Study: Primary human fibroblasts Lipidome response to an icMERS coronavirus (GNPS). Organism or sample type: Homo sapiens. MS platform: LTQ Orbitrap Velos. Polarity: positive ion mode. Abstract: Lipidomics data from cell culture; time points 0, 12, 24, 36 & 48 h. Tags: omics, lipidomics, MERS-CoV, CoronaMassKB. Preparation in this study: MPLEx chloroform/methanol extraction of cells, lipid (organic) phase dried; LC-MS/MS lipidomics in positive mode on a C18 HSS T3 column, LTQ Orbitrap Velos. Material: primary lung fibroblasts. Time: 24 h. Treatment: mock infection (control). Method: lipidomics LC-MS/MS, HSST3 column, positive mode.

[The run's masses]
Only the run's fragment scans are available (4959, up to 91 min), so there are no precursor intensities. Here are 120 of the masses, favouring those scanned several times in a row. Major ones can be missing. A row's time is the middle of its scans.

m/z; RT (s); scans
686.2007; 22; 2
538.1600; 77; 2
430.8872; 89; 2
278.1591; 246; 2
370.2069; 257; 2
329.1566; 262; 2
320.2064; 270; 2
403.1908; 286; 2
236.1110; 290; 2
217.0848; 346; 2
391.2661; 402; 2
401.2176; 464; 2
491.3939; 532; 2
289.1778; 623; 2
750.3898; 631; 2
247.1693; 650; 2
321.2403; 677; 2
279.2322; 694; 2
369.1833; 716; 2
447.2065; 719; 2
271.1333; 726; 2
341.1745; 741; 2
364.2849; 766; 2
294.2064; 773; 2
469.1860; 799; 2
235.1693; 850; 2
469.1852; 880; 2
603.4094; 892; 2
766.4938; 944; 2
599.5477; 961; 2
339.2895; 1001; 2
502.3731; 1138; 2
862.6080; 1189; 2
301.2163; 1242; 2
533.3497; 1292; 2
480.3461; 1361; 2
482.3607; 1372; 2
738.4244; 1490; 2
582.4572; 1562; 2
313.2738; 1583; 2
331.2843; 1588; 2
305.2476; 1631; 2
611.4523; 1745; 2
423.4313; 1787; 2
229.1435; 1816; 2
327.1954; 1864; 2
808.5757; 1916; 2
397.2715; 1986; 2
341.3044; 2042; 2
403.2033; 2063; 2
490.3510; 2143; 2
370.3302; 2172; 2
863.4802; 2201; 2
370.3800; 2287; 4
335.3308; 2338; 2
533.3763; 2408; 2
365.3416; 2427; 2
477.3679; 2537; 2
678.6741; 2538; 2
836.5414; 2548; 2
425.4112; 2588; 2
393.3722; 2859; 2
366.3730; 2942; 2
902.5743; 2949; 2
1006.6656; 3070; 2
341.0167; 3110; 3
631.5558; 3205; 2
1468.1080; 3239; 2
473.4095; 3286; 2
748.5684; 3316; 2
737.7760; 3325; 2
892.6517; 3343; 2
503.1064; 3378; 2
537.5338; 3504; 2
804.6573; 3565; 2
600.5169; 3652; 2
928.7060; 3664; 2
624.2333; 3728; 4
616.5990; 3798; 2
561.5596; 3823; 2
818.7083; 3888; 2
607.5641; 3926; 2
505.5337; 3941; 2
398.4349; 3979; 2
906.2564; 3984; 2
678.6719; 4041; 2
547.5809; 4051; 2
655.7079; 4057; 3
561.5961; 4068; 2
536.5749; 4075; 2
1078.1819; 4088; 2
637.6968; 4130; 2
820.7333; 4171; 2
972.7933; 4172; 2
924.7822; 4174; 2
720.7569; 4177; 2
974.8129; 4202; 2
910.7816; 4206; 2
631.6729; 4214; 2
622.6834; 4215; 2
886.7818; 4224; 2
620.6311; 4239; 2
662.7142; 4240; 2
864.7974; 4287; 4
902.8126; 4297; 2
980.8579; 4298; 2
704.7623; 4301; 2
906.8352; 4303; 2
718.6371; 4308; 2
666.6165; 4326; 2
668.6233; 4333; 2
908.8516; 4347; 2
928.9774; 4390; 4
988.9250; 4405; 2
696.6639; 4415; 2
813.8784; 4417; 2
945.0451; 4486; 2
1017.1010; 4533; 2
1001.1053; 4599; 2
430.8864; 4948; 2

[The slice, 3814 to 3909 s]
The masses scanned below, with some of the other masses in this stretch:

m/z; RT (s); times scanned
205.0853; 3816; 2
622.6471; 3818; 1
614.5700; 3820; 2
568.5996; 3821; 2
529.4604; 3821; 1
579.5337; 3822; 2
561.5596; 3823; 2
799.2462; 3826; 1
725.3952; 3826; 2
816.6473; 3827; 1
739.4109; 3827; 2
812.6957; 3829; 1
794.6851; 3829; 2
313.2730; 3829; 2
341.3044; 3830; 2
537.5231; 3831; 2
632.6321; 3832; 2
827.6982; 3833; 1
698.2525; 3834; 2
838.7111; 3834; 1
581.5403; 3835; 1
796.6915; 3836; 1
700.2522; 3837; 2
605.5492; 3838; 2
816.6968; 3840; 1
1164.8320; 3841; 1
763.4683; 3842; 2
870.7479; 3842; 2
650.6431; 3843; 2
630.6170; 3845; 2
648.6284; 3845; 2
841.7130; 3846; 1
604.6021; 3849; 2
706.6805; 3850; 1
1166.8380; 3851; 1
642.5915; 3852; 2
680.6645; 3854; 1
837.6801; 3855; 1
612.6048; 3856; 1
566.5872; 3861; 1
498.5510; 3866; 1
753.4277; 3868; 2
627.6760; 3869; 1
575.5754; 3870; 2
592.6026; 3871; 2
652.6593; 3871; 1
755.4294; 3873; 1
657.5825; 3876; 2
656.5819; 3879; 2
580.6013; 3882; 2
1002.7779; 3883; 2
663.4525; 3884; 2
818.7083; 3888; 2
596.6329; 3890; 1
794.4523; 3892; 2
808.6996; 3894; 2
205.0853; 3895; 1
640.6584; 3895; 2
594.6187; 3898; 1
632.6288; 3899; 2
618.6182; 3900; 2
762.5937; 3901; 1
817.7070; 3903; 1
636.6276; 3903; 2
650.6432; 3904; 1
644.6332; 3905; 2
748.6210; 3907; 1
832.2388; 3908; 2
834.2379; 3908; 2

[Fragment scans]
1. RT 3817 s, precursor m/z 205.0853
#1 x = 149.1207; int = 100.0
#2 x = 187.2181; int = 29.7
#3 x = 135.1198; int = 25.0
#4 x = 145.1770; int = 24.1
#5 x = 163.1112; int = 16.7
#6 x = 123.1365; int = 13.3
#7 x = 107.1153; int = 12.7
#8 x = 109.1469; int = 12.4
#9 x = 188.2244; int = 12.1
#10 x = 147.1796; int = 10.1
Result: The ion is C12H13O3+. A better scan would help confirm this. Much of the strong signal is not assigned to this ion.

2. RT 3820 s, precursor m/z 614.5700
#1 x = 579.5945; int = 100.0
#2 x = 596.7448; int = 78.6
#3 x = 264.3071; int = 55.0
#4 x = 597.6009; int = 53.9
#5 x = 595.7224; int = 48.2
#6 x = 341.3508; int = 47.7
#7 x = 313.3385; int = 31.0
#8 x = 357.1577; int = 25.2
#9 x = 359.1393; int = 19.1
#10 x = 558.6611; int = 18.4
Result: Best ion formula, uncertain: C37H76NO5+. A better scan would help confirm this.

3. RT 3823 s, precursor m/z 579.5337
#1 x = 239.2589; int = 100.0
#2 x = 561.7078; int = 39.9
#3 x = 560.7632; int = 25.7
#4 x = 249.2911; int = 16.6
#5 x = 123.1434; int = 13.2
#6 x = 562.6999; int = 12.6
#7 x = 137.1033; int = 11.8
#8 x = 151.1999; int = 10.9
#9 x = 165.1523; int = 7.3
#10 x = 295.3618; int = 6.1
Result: The ion is C37H71O4+. A better scan would help confirm this.

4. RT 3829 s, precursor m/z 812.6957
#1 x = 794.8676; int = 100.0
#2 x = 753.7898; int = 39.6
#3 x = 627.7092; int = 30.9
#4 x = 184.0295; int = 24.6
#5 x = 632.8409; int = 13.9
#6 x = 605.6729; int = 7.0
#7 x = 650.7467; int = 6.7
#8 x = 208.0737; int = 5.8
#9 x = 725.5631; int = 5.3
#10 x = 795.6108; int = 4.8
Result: Best ion formula, uncertain: C48H94NO8+. This ion alone may not settle the call. Much of the strong signal is not assigned to this ion.

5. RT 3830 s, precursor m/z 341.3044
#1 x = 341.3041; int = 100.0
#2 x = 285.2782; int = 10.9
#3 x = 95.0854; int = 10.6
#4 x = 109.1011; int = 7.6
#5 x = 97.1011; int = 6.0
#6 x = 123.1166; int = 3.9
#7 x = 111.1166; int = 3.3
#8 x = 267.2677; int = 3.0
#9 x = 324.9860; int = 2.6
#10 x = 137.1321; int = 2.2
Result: Likely the lipid MG 18:0 (C21H42O4, [M+H-H2O]+). Estimated probability 0.83.
Assigned peaks: 341.3041 = C21H41O3+ (precursor); 285.2782 = C18H37O2+; 267.2677 = C18H35O+; 137.1321 = C10H17+; 123.1166 = C9H15+; 111.1166 = C8H15+; 109.1011 = C8H13+; 97.1011 = C7H13+; 95.0854 = C7H11+

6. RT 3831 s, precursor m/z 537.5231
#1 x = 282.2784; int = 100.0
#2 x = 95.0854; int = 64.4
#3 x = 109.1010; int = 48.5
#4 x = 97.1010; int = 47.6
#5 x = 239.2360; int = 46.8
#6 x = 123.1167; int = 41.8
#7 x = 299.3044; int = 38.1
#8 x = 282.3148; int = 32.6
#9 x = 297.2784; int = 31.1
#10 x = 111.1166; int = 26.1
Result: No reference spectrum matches. Formula: undetermined. Low-mass fragments fit 111.1166 C8H15+, 97.1010 C7H13+.

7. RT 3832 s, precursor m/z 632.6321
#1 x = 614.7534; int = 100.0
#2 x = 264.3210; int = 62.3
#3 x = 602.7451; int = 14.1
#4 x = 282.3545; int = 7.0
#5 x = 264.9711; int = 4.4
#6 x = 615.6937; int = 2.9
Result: The ion is C42H82NO2+. A better scan would help confirm this. Much of the strong signal is not assigned to this ion.

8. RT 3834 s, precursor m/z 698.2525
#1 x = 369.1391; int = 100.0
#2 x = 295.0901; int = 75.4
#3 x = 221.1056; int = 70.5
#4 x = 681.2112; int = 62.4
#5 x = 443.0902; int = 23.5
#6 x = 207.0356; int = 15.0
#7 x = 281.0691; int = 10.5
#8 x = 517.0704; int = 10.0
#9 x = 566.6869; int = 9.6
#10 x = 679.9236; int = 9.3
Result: Reads as siloxane background ion. A better scan would help confirm this. Estimated probability 0.93.

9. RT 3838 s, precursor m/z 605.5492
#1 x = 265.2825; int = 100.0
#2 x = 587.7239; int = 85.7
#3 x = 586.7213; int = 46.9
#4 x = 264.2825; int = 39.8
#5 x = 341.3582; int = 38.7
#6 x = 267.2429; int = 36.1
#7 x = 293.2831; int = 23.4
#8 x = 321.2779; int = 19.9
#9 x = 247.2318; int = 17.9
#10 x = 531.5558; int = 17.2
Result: The ion is C39H73O4+. A better scan would help confirm this.

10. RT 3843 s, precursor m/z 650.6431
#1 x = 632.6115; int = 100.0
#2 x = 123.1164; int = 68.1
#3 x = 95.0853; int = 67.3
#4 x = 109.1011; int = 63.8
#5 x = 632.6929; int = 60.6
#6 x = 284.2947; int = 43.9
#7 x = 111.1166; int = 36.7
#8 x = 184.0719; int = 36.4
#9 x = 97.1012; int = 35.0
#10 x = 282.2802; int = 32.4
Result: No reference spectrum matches. Formula candidates: C42H84NO3+, score 0.55. The first would be C42H83NO3 as [M+H]+. If C42H84NO3+: assigned product ions: 284.2947 C18H38NO+, 282.2802 C18H36NO+, 123.1164 C9H15+, 111.1166 C8H15+, 109.1011 C8H13+, 97.1012 C7H13+, 95.0853 C7H11+.

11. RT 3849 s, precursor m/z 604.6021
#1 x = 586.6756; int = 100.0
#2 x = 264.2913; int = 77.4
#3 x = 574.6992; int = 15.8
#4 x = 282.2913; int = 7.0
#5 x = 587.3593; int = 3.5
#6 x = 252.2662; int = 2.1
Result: The ion is C40H78NO2+. A better scan would help confirm this. Much of the strong signal is not assigned to this ion.

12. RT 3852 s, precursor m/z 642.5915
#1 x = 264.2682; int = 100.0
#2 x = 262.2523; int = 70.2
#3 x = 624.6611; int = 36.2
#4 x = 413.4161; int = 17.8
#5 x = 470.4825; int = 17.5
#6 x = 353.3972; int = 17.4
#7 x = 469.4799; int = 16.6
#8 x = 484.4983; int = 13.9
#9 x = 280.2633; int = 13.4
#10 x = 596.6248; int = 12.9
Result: Best ion formula, uncertain: C39H78NO5+. What was isolated is the M+2 isotope of that ion. Estimated probability 0.65.

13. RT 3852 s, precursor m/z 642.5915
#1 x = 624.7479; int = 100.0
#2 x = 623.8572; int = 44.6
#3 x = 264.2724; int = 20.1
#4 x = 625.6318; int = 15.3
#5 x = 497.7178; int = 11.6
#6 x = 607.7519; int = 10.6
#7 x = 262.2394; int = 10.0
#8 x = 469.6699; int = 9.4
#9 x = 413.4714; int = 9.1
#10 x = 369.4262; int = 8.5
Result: Best ion formula, uncertain: C39H78NO5+. What was isolated is the M+2 isotope of that ion.

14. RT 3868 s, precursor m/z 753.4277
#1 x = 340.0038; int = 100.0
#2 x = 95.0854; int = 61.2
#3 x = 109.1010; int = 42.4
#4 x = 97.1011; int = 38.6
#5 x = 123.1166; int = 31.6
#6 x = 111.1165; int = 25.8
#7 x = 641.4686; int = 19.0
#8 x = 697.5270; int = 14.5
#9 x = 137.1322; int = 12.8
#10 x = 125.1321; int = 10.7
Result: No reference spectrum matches. Formula: undetermined. Low-mass fragments fit 125.1321 C9H17+, 111.1165 C8H15+, 97.1011 C7H13+.

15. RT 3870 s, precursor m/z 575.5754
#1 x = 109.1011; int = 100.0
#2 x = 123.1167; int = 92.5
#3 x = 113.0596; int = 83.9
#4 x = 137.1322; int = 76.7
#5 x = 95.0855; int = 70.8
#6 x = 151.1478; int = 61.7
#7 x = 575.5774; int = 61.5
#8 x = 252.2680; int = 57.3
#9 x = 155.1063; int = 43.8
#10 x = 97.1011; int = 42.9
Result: Best ion formula, uncertain: C39H75O2+. Estimated probability 0.56.
Assigned peaks: 575.5774 = C39H75O2+ (precursor); 155.1063 = C9H15O2+; 151.1478 = C11H19+; 137.1322 = C10H17+; 123.1167 = C9H15+; 113.0596 = C6H9O2+; 109.1011 = C8H13+; 97.1011 = C7H13+; 95.0855 = C7H11+

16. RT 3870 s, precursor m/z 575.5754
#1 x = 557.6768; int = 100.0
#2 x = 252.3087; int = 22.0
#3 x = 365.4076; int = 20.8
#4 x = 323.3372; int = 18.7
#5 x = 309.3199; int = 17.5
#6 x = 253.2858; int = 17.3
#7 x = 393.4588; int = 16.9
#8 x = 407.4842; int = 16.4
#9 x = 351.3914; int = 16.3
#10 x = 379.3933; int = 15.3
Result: The ion is C39H75O2+. This ion alone may not settle the call. Much of the strong signal is not assigned to this ion.

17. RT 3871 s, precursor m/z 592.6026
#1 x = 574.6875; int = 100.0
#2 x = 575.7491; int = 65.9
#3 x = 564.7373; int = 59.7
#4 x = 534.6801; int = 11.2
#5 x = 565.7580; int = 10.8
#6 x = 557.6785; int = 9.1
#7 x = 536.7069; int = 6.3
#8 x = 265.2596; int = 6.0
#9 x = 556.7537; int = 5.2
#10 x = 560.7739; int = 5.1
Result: The ion is C39H78NO2+. A better scan would help confirm this.

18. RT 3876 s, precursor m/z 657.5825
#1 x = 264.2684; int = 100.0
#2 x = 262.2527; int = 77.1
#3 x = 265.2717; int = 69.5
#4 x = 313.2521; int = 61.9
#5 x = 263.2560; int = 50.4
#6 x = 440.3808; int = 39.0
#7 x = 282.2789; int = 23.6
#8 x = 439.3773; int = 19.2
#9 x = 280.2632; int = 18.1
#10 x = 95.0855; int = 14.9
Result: The ion is C39H78NO6+. Estimated probability 0.94. Class: Glycerolipids. What was isolated is the M+1 isotope of that ion.

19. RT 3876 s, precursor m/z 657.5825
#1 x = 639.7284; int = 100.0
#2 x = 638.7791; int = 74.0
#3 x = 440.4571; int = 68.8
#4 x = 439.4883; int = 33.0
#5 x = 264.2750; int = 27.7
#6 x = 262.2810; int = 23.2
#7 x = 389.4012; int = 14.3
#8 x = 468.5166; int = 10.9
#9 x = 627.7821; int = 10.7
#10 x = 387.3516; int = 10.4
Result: The ion is C39H78NO6+. What was isolated is the M+1 isotope of that ion.

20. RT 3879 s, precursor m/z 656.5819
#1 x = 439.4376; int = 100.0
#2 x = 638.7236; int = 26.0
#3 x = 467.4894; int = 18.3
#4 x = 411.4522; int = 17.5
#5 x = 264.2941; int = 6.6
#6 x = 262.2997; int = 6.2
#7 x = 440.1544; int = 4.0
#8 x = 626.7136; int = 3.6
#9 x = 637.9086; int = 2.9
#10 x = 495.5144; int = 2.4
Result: The ion is C39H78NO6+. Estimated probability 0.98. Class: Glycerolipids. A better scan would help confirm this.
Assigned peaks: 411.4522 = C28H59O+

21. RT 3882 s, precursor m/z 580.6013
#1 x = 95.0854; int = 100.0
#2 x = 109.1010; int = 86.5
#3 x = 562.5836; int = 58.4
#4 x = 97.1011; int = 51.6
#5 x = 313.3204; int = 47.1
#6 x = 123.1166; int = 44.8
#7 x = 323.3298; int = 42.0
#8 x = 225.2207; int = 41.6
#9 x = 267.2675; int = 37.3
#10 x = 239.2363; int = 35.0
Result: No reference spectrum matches. Formula: undetermined. Low-mass fragments fit 97.1011 C7H13+.

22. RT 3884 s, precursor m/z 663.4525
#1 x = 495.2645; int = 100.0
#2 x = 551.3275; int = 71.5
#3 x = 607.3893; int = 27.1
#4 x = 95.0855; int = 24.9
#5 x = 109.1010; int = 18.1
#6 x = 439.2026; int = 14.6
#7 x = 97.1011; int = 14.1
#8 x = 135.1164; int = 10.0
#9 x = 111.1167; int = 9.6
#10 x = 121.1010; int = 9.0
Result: Likely Tris(2,4-di-tert-butylphenyl)phosphate, CC(C)(C)c1ccc(OP(=O)(Oc2ccc(C(C)(C)C)cc2C(C)(C)C)Oc2ccc(C(C)(C)C)cc2C(C)(C)C)c(C(C)(C)C)c1 or a close isomer (C42H63O4P, [M+H]+). Estimated probability 0.70.
Possible structures for C42H63O4P [M+H]+ (probability): Tris(2,4-di-tert-butylphenyl)phosphate, CC(C)(C)c1ccc(OP(=O)(Oc2ccc(C(C)(C)C)cc2C(C)(C)C)Oc2ccc(C(C)(C)C)cc2C(C)(C)C)c(C(C)(C)C)c1 (37%); tris(3,5-ditert-butylphenyl) phosphate, CC(C)(C)c1cc(OP(=O)(Oc2cc(C(C)(C)C)cc(C(C)(C)C)c2)Oc2cc(C(C)(C)C)cc(C(C)(C)C)c2)cc(C(C)(C)C)c1 (4%); not listed (59%)
Assigned peaks: 607.3893 = C38H56O4P+; 551.3275 = C34H48O4P+; 495.2645 = C30H40O4P+; 439.2026 = C26H32O4P+; 135.1164 = C10H15+; 121.1010 = C9H13+; 111.1167 = C8H15+; 109.1010 = C8H13+; 97.1011 = C7H13+; 95.0855 = C7H11+

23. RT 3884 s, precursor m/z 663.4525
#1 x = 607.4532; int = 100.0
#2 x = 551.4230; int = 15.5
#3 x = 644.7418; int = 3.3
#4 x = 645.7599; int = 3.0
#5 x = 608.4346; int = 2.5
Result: The ion is C42H64O4P+. A better scan would help confirm this. Much of the strong signal is not assigned to this ion.

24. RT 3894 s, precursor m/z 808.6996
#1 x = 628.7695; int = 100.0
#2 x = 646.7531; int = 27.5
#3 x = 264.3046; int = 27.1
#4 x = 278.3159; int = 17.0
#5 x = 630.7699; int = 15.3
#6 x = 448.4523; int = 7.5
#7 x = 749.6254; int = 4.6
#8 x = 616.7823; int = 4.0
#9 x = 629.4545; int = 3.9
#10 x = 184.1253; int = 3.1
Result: Best ion formula, uncertain: C49H94NO7+. A better scan would help confirm this. Much of the strong signal is not assigned to this ion.

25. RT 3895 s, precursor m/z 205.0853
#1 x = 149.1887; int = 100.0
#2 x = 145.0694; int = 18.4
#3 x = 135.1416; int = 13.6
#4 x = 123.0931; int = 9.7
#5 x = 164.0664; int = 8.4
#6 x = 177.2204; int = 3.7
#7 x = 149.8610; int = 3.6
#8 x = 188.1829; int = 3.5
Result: The ion is C12H13O3+. A better scan would help confirm this. Much of the strong signal is not assigned to this ion.

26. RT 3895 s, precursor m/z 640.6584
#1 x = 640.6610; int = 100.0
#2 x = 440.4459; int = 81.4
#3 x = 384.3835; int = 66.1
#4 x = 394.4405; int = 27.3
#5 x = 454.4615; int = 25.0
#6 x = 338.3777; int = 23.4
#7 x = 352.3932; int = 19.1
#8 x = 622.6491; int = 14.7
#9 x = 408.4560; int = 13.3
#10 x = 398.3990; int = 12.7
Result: Best ion formula, uncertain: C41H86NO3+. Estimated probability 0.82.
Assigned peaks: 640.6610 = C41H86NO3+ (precursor); 622.6491 = C41H84NO2+; 454.4615 = C29H60NO2+; 440.4459 = C28H58NO2+; 408.4560 = C28H58N+; 398.3990 = C25H52NO2+; 394.4405 = C27H56N+; 384.3835 = C24H50NO2+; 352.3932 = C24H50N+; 338.3777 = C23H48N+

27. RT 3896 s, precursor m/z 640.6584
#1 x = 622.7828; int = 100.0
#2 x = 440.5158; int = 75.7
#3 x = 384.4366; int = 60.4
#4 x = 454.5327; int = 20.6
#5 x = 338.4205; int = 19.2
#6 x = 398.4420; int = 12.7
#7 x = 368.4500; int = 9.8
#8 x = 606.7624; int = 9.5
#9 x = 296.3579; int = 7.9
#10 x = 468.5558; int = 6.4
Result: Best ion formula, uncertain: C41H86NO3+. A better scan would help confirm this.

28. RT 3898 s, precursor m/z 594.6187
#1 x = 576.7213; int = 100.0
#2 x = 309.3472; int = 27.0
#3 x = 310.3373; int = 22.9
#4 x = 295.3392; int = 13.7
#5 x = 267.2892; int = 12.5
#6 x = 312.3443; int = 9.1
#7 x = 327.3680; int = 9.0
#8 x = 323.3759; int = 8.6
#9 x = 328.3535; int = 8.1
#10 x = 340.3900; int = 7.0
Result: The ion is C39H80NO2+. A better scan would help confirm this.

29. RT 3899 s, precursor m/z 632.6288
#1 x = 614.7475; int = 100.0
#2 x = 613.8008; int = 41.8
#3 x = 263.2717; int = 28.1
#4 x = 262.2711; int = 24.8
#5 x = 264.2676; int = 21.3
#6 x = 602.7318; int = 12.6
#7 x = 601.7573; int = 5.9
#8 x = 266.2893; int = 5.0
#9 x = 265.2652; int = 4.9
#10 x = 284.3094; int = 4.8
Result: Reads as inorganic or metal-containing ion. Estimated probability 0.80.

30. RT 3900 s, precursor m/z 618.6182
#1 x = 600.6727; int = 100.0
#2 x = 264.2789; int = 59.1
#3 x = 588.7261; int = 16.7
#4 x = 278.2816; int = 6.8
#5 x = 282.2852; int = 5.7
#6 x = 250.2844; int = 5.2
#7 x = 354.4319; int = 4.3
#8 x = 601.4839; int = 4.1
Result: Best ion formula, uncertain: C41H80NO2+. Much of the strong signal is not assigned to this ion.

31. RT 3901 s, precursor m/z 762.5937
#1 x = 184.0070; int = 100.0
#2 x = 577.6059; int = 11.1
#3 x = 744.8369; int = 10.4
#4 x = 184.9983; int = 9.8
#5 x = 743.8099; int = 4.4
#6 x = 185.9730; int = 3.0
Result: Best ion formula, uncertain: C42H85NO8P+. A better scan would help confirm this. Estimated probability 0.67.
Assigned peaks: 184.9983 = C7H6O4P+

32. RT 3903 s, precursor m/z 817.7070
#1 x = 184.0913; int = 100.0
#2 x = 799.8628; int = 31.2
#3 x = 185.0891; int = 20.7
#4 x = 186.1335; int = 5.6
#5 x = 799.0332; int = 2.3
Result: Best ion formula, uncertain: C47H96N2O6P+. What was isolated is the M+2 isotope of that ion.

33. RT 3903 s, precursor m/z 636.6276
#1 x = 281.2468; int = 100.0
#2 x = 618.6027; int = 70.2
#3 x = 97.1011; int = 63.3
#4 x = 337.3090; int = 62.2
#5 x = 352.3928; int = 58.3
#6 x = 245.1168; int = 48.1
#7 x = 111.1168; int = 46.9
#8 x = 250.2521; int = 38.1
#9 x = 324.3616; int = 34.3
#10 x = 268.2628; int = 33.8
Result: Likely the lipid Cer 41:1;O2 (C41H81NO3, [M+H]+). Estimated probability 0.89.
Assigned peaks: 352.3928 = C24H50N+; 337.3090 = C22H41O2+; 324.3616 = C22H46N+; 281.2468 = C18H33O2+; 268.2628 = C17H34NO+; 250.2521 = C17H32N+; 111.1168 = C8H15+; 97.1011 = C7H13+

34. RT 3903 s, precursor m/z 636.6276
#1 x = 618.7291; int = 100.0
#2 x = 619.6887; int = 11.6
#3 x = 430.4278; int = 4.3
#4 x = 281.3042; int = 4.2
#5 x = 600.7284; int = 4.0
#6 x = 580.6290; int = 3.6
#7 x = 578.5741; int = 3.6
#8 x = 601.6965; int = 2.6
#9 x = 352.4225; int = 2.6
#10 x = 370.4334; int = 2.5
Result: The ion is C41H82NO3+. A better scan would help confirm this.

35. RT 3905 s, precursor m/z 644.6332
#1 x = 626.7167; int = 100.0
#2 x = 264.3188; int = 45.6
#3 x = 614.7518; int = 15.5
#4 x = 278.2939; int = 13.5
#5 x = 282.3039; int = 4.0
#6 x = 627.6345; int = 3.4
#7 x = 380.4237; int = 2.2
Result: Reads as inorganic or metal-containing ion. Estimated probability 0.80.

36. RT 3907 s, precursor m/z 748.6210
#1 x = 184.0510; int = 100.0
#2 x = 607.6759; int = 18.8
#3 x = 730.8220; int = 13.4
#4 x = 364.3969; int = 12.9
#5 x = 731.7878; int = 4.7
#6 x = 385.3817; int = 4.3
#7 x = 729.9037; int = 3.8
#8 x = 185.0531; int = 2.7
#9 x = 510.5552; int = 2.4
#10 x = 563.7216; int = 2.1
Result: Likely the lipid PC O-34:0 (C42H86NO7P, [M+H]+). Estimated probability 0.71.
Assigned peaks: 385.3817 = C28H49+; 364.3969 = C25H50N+

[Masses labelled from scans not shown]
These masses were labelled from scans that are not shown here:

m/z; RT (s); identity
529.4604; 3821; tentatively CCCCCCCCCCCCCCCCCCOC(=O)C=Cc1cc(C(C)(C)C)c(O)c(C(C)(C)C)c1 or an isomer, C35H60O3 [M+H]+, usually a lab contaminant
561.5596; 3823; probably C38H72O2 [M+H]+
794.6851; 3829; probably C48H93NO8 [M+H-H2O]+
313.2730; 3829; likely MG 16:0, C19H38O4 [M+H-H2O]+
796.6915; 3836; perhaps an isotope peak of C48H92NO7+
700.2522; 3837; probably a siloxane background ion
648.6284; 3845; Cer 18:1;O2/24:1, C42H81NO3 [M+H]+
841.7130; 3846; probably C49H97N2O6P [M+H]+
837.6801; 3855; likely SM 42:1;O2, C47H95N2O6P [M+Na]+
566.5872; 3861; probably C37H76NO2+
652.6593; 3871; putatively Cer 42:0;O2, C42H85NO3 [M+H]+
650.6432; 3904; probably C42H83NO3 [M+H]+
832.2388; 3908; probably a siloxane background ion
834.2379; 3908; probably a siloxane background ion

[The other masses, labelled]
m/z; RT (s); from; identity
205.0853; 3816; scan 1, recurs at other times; probably C12H13O3+ (the spectrum may be mixed) (perhaps background, or a peak's tail)
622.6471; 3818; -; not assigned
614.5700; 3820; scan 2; tentatively C37H76NO5+
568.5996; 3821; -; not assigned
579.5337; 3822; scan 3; probably C37H71O4+
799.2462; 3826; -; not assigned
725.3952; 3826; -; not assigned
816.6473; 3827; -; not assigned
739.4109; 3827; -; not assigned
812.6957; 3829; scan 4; tentatively C48H94NO8+ (the spectrum may be mixed)
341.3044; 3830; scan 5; likely MG 18:0, C21H42O4 [M+H-H2O]+
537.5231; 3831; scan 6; not assigned
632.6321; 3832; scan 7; probably C42H82NO2+ (the spectrum may be mixed)
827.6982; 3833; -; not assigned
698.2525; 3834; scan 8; probably a siloxane background ion
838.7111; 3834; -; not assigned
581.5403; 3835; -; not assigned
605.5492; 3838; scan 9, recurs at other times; probably C39H73O4+ (perhaps background, or a peak's tail)
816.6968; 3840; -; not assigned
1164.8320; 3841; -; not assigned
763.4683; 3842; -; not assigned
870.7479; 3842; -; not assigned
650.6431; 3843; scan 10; not assigned
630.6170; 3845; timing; probably [M+H-H2O]+ of the molecule that gives 648.6284 (Cer 18:1;O2/24:1)
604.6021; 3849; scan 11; probably C40H78NO2+ (the spectrum may be mixed)
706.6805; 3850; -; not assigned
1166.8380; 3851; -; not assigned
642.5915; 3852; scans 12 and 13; perhaps an isotope peak of C39H78NO5+
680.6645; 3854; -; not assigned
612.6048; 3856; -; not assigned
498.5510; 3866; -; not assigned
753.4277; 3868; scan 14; not assigned
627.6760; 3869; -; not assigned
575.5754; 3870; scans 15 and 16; tentatively C39H75O2+
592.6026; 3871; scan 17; probably C39H78NO2+
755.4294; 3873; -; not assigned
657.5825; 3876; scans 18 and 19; perhaps an isotope peak of C39H78NO6+
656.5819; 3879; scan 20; probably C39H78NO6+
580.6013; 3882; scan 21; not assigned
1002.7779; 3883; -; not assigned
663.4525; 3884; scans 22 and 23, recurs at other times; likely Tris(2,4-di-tert-butylphenyl)phosphate or an isomer, C42H63O4P [M+H]+, usually a lab contaminant (perhaps background, or a peak's tail)
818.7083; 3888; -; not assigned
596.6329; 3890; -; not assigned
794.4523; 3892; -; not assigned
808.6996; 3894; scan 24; tentatively C49H94NO7+ (the spectrum may be mixed)
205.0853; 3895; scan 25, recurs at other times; probably C12H13O3+ (the spectrum may be mixed) (perhaps background, or a peak's tail)
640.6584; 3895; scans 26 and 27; tentatively C41H86NO3+
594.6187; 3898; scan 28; probably C39H80NO2+
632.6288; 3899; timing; probably [M+H-H2O]+ of the molecule that gives 650.6432 (C42H83NO3)
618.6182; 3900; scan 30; tentatively C41H80NO2+ (the spectrum may be mixed)
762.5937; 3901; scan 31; tentatively C42H85NO8P+
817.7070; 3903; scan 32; perhaps an isotope peak of C47H96N2O6P+
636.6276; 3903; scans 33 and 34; likely Cer 41:1;O2, C41H81NO3 [M+H]+
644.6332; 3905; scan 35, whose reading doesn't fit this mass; not assigned
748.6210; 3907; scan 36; likely PC O-34:0, C42H86NO7P [M+H]+

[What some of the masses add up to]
- At 3845 s, 2 masses probably come from one molecule, Cer 18:1;O2/24:1 (C42H81NO3): 648.6284 [M+H]+ and 630.6170 [M+H-H2O]+.
- At 3904 s, 2 masses probably come from one molecule, C42H83NO3: 650.6432 [M+H]+ and 632.6288 [M+H-H2O]+.